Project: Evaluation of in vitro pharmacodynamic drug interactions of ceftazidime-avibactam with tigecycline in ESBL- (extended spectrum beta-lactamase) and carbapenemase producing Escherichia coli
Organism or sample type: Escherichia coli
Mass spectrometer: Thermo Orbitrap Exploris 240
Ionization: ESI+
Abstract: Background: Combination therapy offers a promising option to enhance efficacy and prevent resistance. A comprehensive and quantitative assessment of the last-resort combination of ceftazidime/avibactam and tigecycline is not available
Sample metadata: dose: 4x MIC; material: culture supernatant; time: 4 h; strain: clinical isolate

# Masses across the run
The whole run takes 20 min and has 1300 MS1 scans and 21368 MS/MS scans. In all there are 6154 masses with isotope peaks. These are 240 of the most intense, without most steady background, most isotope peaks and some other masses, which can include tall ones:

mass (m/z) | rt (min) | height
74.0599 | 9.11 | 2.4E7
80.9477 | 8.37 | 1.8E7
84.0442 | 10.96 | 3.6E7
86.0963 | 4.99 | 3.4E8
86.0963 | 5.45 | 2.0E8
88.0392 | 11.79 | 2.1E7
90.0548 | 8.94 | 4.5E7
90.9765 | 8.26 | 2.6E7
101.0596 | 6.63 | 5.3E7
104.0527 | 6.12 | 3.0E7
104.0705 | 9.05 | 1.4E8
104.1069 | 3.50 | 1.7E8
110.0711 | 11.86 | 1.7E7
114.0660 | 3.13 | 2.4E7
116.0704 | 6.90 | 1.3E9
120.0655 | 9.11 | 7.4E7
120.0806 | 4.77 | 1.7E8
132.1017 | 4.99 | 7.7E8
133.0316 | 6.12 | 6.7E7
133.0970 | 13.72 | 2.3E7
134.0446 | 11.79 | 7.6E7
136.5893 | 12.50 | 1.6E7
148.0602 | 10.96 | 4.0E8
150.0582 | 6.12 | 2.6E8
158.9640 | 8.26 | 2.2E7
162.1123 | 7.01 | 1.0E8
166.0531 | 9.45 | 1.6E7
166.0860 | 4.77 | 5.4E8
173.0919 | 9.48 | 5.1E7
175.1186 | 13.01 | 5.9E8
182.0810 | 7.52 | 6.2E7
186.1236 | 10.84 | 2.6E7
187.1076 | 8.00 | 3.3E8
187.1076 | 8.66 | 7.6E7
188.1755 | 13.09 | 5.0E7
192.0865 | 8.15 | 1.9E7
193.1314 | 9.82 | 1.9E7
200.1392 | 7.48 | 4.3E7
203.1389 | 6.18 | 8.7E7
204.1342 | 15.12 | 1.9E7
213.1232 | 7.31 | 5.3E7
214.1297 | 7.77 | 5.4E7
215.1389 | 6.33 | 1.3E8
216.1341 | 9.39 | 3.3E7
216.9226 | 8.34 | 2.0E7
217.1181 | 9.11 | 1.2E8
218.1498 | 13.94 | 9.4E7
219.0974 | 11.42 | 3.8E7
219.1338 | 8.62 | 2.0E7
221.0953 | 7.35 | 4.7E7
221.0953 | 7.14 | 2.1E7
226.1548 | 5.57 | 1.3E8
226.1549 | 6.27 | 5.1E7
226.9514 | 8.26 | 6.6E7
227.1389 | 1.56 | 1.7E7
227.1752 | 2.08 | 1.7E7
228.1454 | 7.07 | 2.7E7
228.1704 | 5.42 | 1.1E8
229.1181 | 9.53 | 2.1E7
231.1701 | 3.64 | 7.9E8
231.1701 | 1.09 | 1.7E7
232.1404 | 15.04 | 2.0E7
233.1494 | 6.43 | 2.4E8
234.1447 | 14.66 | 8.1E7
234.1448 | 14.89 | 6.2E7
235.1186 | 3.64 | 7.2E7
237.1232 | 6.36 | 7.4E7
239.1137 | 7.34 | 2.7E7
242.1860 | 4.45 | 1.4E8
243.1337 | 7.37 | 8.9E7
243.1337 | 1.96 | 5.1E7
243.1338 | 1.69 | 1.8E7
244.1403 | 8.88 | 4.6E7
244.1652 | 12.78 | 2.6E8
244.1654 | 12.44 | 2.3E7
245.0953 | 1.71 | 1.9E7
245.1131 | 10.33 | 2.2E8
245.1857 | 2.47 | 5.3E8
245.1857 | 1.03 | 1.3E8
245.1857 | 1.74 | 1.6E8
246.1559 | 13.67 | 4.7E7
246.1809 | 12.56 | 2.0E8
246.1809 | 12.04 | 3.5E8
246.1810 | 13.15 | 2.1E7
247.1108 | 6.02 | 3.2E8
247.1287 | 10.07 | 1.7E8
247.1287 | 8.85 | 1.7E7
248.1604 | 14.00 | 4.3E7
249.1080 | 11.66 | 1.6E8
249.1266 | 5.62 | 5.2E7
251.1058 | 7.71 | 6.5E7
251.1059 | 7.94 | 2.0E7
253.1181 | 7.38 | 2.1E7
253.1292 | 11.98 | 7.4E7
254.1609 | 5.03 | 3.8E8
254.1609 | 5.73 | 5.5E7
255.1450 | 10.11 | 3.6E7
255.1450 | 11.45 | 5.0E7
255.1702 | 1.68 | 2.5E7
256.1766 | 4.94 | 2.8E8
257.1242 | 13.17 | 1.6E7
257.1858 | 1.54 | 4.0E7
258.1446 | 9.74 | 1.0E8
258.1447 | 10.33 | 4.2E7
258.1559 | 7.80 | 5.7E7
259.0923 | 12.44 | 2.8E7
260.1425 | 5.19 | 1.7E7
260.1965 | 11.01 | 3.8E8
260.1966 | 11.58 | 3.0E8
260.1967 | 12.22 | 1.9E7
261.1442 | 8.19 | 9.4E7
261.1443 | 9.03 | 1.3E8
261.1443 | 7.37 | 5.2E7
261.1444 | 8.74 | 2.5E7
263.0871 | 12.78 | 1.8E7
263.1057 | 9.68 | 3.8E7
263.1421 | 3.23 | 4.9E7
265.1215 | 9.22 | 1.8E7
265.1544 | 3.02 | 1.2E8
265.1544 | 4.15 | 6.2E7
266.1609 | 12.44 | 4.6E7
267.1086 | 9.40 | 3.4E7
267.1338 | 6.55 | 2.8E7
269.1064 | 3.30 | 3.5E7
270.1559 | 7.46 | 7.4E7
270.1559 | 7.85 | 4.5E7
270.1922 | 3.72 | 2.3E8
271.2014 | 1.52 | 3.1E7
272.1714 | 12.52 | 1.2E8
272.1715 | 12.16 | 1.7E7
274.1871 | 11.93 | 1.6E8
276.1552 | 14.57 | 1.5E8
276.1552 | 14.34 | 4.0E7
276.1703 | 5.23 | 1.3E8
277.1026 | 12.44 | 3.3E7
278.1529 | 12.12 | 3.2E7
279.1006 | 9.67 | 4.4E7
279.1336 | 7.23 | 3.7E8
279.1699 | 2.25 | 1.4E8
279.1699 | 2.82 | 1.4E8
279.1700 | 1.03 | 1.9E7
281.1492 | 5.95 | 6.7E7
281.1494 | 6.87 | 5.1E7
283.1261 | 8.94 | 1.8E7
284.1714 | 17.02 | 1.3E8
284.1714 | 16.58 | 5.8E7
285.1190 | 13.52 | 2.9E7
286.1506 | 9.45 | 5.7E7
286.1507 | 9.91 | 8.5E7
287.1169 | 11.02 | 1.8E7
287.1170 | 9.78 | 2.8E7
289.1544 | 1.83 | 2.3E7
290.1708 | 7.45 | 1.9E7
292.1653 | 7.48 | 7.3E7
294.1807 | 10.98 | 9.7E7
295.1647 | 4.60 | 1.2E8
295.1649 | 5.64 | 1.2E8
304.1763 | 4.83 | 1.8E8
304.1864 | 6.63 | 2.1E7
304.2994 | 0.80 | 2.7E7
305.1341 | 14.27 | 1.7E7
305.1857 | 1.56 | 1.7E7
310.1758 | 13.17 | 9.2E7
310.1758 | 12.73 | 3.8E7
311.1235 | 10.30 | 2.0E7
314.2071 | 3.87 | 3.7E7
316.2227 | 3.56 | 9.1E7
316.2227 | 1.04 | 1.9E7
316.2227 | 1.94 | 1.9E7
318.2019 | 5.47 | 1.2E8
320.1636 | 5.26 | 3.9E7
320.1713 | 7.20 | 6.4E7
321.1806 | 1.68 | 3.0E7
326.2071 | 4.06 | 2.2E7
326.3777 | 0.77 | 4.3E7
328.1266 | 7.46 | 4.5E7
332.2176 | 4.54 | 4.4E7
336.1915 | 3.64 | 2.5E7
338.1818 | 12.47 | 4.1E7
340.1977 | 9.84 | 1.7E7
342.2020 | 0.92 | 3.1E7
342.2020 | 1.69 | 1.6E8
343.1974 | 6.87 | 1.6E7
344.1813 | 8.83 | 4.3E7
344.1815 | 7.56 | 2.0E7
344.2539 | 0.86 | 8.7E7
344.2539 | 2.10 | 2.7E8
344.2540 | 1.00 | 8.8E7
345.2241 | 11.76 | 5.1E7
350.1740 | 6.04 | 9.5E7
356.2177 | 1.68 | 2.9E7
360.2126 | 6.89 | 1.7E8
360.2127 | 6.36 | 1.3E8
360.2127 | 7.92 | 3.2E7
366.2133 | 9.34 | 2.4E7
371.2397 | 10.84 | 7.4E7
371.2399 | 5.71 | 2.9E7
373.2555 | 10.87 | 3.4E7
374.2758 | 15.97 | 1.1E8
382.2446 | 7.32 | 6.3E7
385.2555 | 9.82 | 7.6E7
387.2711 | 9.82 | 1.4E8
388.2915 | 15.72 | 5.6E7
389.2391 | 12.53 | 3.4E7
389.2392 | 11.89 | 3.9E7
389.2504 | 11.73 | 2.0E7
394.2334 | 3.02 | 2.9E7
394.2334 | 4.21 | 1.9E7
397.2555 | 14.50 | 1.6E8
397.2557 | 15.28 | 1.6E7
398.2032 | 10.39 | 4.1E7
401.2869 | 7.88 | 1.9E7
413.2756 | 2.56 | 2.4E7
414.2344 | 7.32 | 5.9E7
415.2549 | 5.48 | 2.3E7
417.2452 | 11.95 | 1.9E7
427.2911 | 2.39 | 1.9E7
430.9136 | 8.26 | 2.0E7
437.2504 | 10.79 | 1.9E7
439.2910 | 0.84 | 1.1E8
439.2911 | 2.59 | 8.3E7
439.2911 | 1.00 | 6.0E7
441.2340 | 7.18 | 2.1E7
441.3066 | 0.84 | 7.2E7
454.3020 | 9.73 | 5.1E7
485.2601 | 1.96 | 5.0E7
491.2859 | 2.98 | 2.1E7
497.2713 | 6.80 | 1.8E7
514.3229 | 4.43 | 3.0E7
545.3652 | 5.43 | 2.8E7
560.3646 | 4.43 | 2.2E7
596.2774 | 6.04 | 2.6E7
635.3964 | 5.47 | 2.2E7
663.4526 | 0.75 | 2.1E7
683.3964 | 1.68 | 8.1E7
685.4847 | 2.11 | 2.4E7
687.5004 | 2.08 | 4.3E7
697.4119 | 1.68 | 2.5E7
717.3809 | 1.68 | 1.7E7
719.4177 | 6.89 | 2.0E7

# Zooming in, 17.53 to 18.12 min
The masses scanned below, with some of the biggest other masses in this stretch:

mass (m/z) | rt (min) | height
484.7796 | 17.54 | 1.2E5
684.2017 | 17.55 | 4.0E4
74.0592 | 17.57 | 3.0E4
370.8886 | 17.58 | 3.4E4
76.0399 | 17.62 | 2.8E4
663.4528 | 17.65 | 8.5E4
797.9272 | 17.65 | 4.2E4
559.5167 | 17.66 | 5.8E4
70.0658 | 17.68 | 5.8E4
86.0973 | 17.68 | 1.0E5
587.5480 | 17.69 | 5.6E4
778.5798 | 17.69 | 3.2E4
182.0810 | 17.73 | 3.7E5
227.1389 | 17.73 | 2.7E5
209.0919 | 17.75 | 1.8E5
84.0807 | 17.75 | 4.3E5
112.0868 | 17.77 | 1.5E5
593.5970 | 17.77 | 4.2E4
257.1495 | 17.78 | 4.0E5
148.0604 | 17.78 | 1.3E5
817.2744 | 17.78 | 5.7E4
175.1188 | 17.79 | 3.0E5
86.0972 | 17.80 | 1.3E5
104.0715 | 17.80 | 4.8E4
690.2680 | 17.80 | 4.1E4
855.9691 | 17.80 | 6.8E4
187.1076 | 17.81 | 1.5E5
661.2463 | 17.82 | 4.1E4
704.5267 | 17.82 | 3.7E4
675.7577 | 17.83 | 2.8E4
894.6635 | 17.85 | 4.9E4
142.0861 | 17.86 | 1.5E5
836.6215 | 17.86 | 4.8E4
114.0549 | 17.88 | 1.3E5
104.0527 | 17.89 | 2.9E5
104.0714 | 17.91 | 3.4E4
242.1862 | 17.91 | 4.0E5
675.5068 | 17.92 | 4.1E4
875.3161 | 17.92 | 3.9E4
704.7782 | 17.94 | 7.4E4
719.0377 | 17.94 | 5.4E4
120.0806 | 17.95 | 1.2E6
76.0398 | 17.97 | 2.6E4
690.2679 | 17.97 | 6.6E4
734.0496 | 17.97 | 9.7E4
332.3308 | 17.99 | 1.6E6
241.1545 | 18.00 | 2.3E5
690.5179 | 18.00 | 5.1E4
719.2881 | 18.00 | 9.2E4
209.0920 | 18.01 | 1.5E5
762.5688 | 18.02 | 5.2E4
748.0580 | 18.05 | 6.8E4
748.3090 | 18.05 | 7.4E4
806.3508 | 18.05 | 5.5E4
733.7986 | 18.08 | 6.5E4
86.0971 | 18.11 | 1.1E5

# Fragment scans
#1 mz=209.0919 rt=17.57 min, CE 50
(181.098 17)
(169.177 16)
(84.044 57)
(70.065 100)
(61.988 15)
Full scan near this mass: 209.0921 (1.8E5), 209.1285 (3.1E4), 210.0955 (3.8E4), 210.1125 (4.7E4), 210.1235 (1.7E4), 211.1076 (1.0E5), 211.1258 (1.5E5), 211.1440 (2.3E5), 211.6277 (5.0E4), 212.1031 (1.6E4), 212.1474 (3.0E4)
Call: Ion formula C10H13N2O3+; adduct and structure open.
Candidates for C10H14N2O4 [M+H-H2O]+, with the chance of each: PyroGlu-Pro, O=C1CCC(C(=O)N2CCCC2C(=O)O)N1 0.15 | something else 0.85
Annotated peaks: 70.065 = C4H8N+ | 84.044 = C4H6NO+ | 181.098 = C9H13N2O2+

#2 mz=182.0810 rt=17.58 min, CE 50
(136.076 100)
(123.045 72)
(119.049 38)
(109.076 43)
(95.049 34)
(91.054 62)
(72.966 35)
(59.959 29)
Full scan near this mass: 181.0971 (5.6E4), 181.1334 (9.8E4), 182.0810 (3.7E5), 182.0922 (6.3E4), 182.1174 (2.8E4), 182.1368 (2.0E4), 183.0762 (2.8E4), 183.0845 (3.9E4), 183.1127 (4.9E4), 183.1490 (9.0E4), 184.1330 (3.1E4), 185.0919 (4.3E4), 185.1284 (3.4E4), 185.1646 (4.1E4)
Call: [M+H]+ of C9H11NO3: Tyrosine, NC(Cc1ccc(O)cc1)C(=O)O.
Candidates for C9H11NO3 [M+H]+, with the chance of each: Tyrosine, NC(Cc1ccc(O)cc1)C(=O)O 0.92 | something else 0.08
Annotated peaks: 91.054 = C7H7+ benzyl/tropylium | 95.049 = C6H7O+ from *c1ccc(O)cc1 | 119.049 = C8H7O+ | 123.045 = C7H7O2+ | 136.076 = C8H10NO+ tyrosine immonium

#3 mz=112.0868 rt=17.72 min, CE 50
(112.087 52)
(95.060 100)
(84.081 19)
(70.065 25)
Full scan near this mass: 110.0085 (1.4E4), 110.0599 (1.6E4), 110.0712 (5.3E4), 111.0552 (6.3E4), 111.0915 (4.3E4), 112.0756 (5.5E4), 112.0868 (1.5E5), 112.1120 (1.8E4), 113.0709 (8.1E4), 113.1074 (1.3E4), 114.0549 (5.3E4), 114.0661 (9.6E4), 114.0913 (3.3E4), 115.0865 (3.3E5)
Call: C5H10N3+; most likely C5H9N3 as [M+H]+. No structure assigned.
Candidates for C5H9N3 [M+H]+, with the chance of each: Betazole, NCCc1ccn[nH]1 0.34 | something else 0.66
Annotated peaks: 70.065 = C4H8N+ | 95.060 = C5H7N2+ | 112.087 = C5H10N3+ (precursor)

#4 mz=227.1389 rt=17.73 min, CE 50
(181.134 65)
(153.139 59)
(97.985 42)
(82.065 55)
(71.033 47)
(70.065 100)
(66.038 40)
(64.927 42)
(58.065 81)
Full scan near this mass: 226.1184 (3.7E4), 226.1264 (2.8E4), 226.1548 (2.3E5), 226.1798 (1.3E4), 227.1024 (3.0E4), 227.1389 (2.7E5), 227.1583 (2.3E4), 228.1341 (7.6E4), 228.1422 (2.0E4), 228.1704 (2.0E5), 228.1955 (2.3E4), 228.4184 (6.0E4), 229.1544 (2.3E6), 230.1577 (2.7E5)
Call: C11H19N2O3+; most likely C11H18N2O3 as [M+H]+. No structure assigned.
Annotated peaks: 58.065 = C3H8N+ | 70.065 = C4H8N+ | 82.065 = C5H8N+ | 153.139 = C9H17N2+ | 181.134 = C10H17N2O+

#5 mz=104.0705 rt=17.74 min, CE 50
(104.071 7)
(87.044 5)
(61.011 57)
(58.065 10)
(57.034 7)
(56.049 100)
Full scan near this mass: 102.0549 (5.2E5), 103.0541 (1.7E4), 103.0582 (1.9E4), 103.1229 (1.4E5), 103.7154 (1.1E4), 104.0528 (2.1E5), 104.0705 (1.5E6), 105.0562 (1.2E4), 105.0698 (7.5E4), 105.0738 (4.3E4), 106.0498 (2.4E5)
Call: C4H10NO2+; most likely C4H9NO2 as [M+H]+. No structure assigned.
Candidates for C4H9NO2 [M+H]+, with the chance of each: (3-aminooxetan-3-yl)methanol, NC1(CO)COC1 0.11 | something else 0.89
Annotated peaks: 56.049 = C3H6N+ | 57.034 = C3H5O+ | 58.065 = C3H8N+ | 87.044 = C4H7O2+ | 104.071 = C4H10NO2+ (precursor)

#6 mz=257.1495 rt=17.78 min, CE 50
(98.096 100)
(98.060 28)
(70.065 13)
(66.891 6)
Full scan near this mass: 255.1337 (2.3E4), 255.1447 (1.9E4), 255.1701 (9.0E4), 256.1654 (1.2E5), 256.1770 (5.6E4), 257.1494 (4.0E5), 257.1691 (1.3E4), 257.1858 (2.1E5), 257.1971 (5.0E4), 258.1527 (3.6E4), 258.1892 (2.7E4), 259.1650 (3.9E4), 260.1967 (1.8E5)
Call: C12H21N2O4+; most likely C12H20N2O4 as [M+H]+. No structure assigned. Class: Carboxylic acids and derivatives.
Candidates for C12H20N2O4 [M+H]+, with the chance of each: CCC(C)C(NC(=O)CN1CCCC1=O)C(=O)O 0.10 | CC(C)CC(NC(=O)C1CCCN1C=O)C(=O)O (in silico) 0.06 | CCC(C)C(NC(=O)C1CCCN1C=O)C(=O)O (in silico) 0.05 | CC(C)CC(NC(=O)CN1CCCC1=O)C(=O)O 0.03 | something else 0.76
Annotated peaks: 70.065 = C4H8N+ | 98.060 = C5H8NO+ | 98.096 = C6H12N+

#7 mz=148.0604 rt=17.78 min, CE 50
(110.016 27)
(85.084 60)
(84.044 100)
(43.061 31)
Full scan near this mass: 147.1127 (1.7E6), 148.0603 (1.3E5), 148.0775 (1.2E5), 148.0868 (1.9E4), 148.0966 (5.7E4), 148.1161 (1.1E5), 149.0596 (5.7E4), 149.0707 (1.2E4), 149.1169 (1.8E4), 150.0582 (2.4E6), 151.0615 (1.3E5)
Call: C5H10NO4+; most likely C5H9NO4 as [M+H]+. No structure assigned. Much of the strong signal is not assigned to this ion. The spectrum may be mixed.

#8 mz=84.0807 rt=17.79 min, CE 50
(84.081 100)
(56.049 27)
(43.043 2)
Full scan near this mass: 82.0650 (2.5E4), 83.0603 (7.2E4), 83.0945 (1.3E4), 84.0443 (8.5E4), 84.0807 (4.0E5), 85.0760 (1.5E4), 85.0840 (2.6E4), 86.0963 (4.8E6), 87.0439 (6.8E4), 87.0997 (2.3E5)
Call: C5H10N+; most likely C5H9N as [M+H]+. No structure assigned. A better scan would help confirm this.
Candidates, with the chance of each: Pentanenitrile, CCCCC#N as [M+H]+ 0.17 | Prolinol, OCC1CCCN1 as [M+H-H2O]+ 0.03 | something else 0.80
Annotated peaks: 56.049 = C3H6N+ | 84.081 = C5H10N+ (precursor)

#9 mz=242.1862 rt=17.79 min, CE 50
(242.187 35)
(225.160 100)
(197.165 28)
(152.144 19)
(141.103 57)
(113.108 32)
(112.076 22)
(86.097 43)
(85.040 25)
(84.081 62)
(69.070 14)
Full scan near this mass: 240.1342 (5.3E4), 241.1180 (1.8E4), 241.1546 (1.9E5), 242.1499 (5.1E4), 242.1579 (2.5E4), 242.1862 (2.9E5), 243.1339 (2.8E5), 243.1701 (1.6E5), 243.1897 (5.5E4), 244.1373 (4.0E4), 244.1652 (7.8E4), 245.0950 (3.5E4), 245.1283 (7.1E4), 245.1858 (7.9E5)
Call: C12H24N3O2+; most likely C12H23N3O2 as [M+H]+. No structure assigned.
Candidates for C12H23N3O2 [M+H]+, with the chance of each: 3-(4-aminobutyl)-6-(2-methylpropyl)piperazine-2,5-dione, CC(C)CC1NC(=O)C(CCCCN)NC1=O 0.34 | 3-(4-aminobutyl)-6-[(2S)-butan-2-yl]piperazine-2,5-dione, CCC(C)C1NC(=O)C(CCCCN)NC1=O (in silico) 0.12 | something else 0.54
Annotated peaks: 69.070 = C5H9+ | 84.081 = C5H10N+ | 85.040 = C3H5N2O+ | 86.097 = C5H12N+ | 112.076 = C6H10NO+ | 113.108 = C6H13N2+ | 141.103 = C7H13N2O+ | 152.144 = C10H18N+ | 197.165 = C11H21N2O+ | 225.160 = C12H21N2O2+ | 242.187 = C12H24N3O2+ (precursor)

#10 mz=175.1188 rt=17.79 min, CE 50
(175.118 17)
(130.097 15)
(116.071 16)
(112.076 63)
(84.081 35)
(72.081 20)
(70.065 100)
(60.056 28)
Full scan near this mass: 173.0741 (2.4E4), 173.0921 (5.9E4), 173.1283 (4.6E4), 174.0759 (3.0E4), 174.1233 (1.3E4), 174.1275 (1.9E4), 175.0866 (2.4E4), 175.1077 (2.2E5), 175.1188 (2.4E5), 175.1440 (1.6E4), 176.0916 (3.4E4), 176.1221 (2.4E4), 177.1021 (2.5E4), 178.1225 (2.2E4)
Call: [M+H]+ of C6H14N4O2, probably Arginine, NC(N)=NCCCC(N)C(=O)O. The spectrum may be mixed.
Candidates for C6H14N4O2 [M+H]+, with the chance of each: Arginine, NC(N)=NCCCC(N)C(=O)O 0.80 | something else 0.20
Annotated peaks: 70.065 = C4H8N+ | 72.081 = C4H10N+ | 84.081 = C5H10N+ | 116.071 = C5H10NO2+ from *CCCC(N)C(=O)O | 130.097 = C5H12N3O+ | 175.118 = C6H15N4O2+ (precursor)

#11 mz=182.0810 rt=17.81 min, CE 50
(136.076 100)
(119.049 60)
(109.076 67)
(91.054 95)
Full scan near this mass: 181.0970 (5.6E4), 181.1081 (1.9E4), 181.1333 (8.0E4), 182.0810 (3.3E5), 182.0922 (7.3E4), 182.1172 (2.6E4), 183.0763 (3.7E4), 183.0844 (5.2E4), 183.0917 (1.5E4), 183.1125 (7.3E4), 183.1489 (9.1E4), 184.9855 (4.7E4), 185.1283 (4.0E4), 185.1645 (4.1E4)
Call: [M+H]+ of C9H11NO3; a weak lead is 3-Hydroxyphenylalanine, NC(Cc1cccc(O)c1)C(=O)O or something close to it.
Candidates for C9H11NO3 [M+H]+, with the chance of each: 3-Hydroxyphenylalanine, NC(Cc1cccc(O)c1)C(=O)O 0.37 | something else 0.63
Annotated peaks: 91.054 = C7H7+ | 119.049 = C8H7O+ | 136.076 = C8H10NO+

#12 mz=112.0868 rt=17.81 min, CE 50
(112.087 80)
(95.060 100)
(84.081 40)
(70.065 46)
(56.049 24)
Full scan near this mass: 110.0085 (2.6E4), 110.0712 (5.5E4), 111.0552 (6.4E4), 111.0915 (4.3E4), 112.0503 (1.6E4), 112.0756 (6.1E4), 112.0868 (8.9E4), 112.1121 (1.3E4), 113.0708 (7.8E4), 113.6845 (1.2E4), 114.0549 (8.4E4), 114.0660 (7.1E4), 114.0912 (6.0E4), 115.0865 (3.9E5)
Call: C5H10N3+; most likely C5H9N3 as [M+H]+. No structure assigned. The spectrum may be mixed.
Annotated peaks: 56.049 = C3H6N+ | 70.065 = C4H8N+ | 95.060 = C5H7N2+ | 112.087 = C5H10N3+ (precursor)

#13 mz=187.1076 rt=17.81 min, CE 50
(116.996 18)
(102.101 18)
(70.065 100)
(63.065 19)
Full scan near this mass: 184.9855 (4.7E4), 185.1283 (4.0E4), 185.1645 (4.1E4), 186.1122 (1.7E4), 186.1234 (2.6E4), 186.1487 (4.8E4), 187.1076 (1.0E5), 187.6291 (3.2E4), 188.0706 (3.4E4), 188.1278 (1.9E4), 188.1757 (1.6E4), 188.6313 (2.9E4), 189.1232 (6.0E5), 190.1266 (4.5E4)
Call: C8H15N2O3+; most likely C8H14N2O3 as [M+H]+. No structure assigned.
Candidates for C8H14N2O3 [M+H]+, with the chance of each: Alanyl-proline, CC(N)C(=O)N1CCCC1C(=O)O 0.35 | Methyl prolylglycinate, COC(=O)CNC(=O)C1CCCN1 0.05 | something else 0.60
Annotated peaks: 70.065 = C4H8N+

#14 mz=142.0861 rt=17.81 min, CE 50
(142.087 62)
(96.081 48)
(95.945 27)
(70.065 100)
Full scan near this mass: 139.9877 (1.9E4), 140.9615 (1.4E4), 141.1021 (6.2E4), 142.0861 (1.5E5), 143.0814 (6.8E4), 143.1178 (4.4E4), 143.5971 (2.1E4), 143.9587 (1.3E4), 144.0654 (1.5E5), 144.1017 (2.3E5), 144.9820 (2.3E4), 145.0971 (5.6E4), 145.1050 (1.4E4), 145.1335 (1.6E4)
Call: C7H12NO2+; most likely C7H11NO2 as [M+H]+. No structure assigned.
Annotated peaks: 70.065 = C4H8N+ | 96.081 = C6H10N+ | 142.087 = C7H12NO2+ (precursor)

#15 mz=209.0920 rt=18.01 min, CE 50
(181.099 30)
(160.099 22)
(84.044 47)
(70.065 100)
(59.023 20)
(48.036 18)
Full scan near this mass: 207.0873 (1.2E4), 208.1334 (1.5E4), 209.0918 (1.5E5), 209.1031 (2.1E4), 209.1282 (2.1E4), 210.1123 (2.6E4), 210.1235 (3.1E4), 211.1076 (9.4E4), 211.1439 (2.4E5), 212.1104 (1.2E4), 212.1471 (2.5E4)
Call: Ion formula C10H13N2O3+; adduct and structure open.
Candidates, with the chance of each: 1,7-diazatricyclo[7.3.0.03,7]dodecane-2,6,8-trione, O=C1C2CCC(=O)N2C(=O)C2CCCN12 as [M+H]+ 0.21 | Cyclo(Pro-Glu), O=C(O)CCC1NC(=O)C2CCCN2C1=O as [M+H-H2O]+ 0.10 | PyroGlu-Pro, O=C1CCC(C(=O)N2CCCC2C(=O)O)N1 as [M+H-H2O]+ 0.06 | something else 0.63
Annotated peaks: 70.065 = C4H8N+ | 84.044 = C4H6NO+

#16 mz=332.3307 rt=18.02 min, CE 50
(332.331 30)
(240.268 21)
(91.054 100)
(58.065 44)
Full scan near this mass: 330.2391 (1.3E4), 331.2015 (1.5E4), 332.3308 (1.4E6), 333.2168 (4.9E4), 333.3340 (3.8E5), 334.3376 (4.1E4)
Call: Ion formula C23H42N+; adduct and structure open.
Annotated peaks: 58.065 = C3H8N+ | 91.054 = C7H7+ | 240.268 = C16H34N+ | 332.331 = C23H42N+ (precursor)

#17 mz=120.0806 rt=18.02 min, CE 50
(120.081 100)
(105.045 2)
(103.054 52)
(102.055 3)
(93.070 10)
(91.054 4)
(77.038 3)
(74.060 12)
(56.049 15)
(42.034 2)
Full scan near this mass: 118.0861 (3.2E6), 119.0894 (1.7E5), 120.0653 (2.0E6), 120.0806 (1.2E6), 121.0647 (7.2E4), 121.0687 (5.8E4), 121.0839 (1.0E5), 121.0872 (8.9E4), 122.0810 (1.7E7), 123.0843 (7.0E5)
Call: Ion formula C8H10N+; adduct and structure open. May be an in-source fragment.
Annotated peaks: 42.034 = C2H4N+ | 56.049 = C3H6N+ | 77.038 = C6H5+ | 91.054 = C7H7+ | 93.070 = C7H9+ | 103.054 = C8H7+ | 120.081 = C8H10N+ (precursor)

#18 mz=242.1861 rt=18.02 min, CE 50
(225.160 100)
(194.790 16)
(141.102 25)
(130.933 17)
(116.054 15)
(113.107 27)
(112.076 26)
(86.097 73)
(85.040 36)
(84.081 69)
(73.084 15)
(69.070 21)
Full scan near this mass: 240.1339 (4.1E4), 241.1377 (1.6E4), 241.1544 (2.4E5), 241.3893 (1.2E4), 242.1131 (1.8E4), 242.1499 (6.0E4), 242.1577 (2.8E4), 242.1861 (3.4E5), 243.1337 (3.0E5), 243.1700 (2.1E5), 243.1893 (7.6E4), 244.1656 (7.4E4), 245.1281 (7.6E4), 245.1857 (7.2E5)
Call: Ion formula C12H24N3O2+; adduct and structure open.
Annotated peaks: 69.070 = C5H9+ | 84.081 = C5H10N+ | 85.040 = C3H5N2O+ | 86.097 = C5H12N+ | 112.076 = C6H10NO+ | 113.107 = C6H13N2+ | 141.102 = C7H13N2O+ | 225.160 = C12H21N2O2+

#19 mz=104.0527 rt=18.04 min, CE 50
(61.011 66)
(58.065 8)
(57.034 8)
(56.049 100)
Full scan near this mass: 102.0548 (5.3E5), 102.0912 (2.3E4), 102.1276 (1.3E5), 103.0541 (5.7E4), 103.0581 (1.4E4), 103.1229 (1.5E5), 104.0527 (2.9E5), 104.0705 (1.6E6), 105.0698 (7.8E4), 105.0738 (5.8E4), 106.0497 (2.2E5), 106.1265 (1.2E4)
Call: C4H10NS+; most likely C4H9NS as [M+H]+. No structure assigned.
Candidates for C4H9NS [M+H]+, with the chance of each: CSCCC=N (in silico) 0.17 | 1-(methylsulfanylmethyl)aziridine, CSCN1CC1 0.10 | N-(methylsulfanylmethyl)ethenamine, C=CNCSC 0.05 | something else 0.68
Annotated peaks: 56.049 = C3H6N+ | 58.065 = C3H8N+ | 61.011 = C2H5S+

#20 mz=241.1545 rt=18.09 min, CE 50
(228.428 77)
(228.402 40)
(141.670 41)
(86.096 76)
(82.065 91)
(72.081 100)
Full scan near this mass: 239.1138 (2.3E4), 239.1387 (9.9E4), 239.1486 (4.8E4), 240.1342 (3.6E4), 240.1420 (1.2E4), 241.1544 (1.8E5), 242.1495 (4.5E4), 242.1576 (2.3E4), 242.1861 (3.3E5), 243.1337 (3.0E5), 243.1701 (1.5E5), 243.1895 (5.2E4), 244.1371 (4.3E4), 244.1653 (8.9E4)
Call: Ion formula C12H21N2O3+; adduct and structure open. Class: Carboxylic acids and derivatives.
Annotated peaks: 72.081 = C4H10N+ | 82.065 = C5H8N+ | 86.096 = C5H12N+

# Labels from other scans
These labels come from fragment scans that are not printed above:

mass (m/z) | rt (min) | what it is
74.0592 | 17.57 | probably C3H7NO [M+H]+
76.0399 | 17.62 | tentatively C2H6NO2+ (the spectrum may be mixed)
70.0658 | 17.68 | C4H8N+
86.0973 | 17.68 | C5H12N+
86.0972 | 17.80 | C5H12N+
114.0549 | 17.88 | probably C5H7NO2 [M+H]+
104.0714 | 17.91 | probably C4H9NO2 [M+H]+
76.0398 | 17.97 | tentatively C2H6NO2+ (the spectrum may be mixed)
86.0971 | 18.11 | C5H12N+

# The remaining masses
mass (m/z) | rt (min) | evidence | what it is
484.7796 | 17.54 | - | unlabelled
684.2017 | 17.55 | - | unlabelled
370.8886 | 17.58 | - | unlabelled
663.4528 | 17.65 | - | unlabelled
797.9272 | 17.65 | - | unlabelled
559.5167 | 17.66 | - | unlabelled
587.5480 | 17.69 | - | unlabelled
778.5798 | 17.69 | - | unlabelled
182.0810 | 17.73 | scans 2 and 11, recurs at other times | Tyrosine, C9H11NO3 [M+H]+ (perhaps background, or a peak's tail)
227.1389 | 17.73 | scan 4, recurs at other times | probably C11H18N2O3 [M+H]+ (perhaps background, or a peak's tail)
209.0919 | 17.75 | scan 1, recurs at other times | C10H13N2O3+ (perhaps background, or a peak's tail)
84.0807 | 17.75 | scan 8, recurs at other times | probably C5H9N [M+H]+ (perhaps background, or a peak's tail)
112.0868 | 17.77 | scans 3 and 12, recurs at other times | probably C5H9N3 [M+H]+ (perhaps background, or a peak's tail)
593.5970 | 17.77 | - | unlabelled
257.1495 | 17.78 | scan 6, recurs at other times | probably C12H20N2O4 [M+H]+ (perhaps background, or a peak's tail)
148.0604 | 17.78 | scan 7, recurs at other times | probably C5H9NO4 [M+H]+ (the spectrum may be mixed) (perhaps background, or a peak's tail)
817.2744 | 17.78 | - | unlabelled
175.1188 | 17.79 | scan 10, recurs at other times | likely Arginine, C6H14N4O2 [M+H]+ (the spectrum may be mixed) (perhaps background, or a peak's tail)
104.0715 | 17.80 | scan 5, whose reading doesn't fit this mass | unlabelled
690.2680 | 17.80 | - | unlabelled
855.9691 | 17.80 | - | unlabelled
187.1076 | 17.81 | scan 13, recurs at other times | probably C8H14N2O3 [M+H]+ (perhaps background, or a peak's tail)
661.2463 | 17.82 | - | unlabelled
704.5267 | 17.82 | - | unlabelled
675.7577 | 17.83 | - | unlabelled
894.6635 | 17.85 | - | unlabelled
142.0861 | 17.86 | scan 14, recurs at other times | probably C7H11NO2 [M+H]+ (perhaps background, or a peak's tail)
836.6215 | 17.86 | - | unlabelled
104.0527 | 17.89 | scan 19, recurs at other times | probably C4H9NS [M+H]+ (perhaps background, or a peak's tail)
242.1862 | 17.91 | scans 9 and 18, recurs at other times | probably C12H23N3O2 [M+H]+ (perhaps background, or a peak's tail)
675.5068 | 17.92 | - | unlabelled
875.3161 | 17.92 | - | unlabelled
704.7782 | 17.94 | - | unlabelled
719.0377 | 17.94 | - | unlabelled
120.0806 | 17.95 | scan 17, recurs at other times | C8H10N+ (perhaps background, or a peak's tail)
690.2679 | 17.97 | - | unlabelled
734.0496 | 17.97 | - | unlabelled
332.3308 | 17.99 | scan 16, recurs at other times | C23H42N+ (perhaps background, or a peak's tail)
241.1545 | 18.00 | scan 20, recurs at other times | C12H21N2O3+ (perhaps background, or a peak's tail)
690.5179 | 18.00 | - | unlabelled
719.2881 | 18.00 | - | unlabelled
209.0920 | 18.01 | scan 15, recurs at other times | C10H13N2O3+ (perhaps background, or a peak's tail)
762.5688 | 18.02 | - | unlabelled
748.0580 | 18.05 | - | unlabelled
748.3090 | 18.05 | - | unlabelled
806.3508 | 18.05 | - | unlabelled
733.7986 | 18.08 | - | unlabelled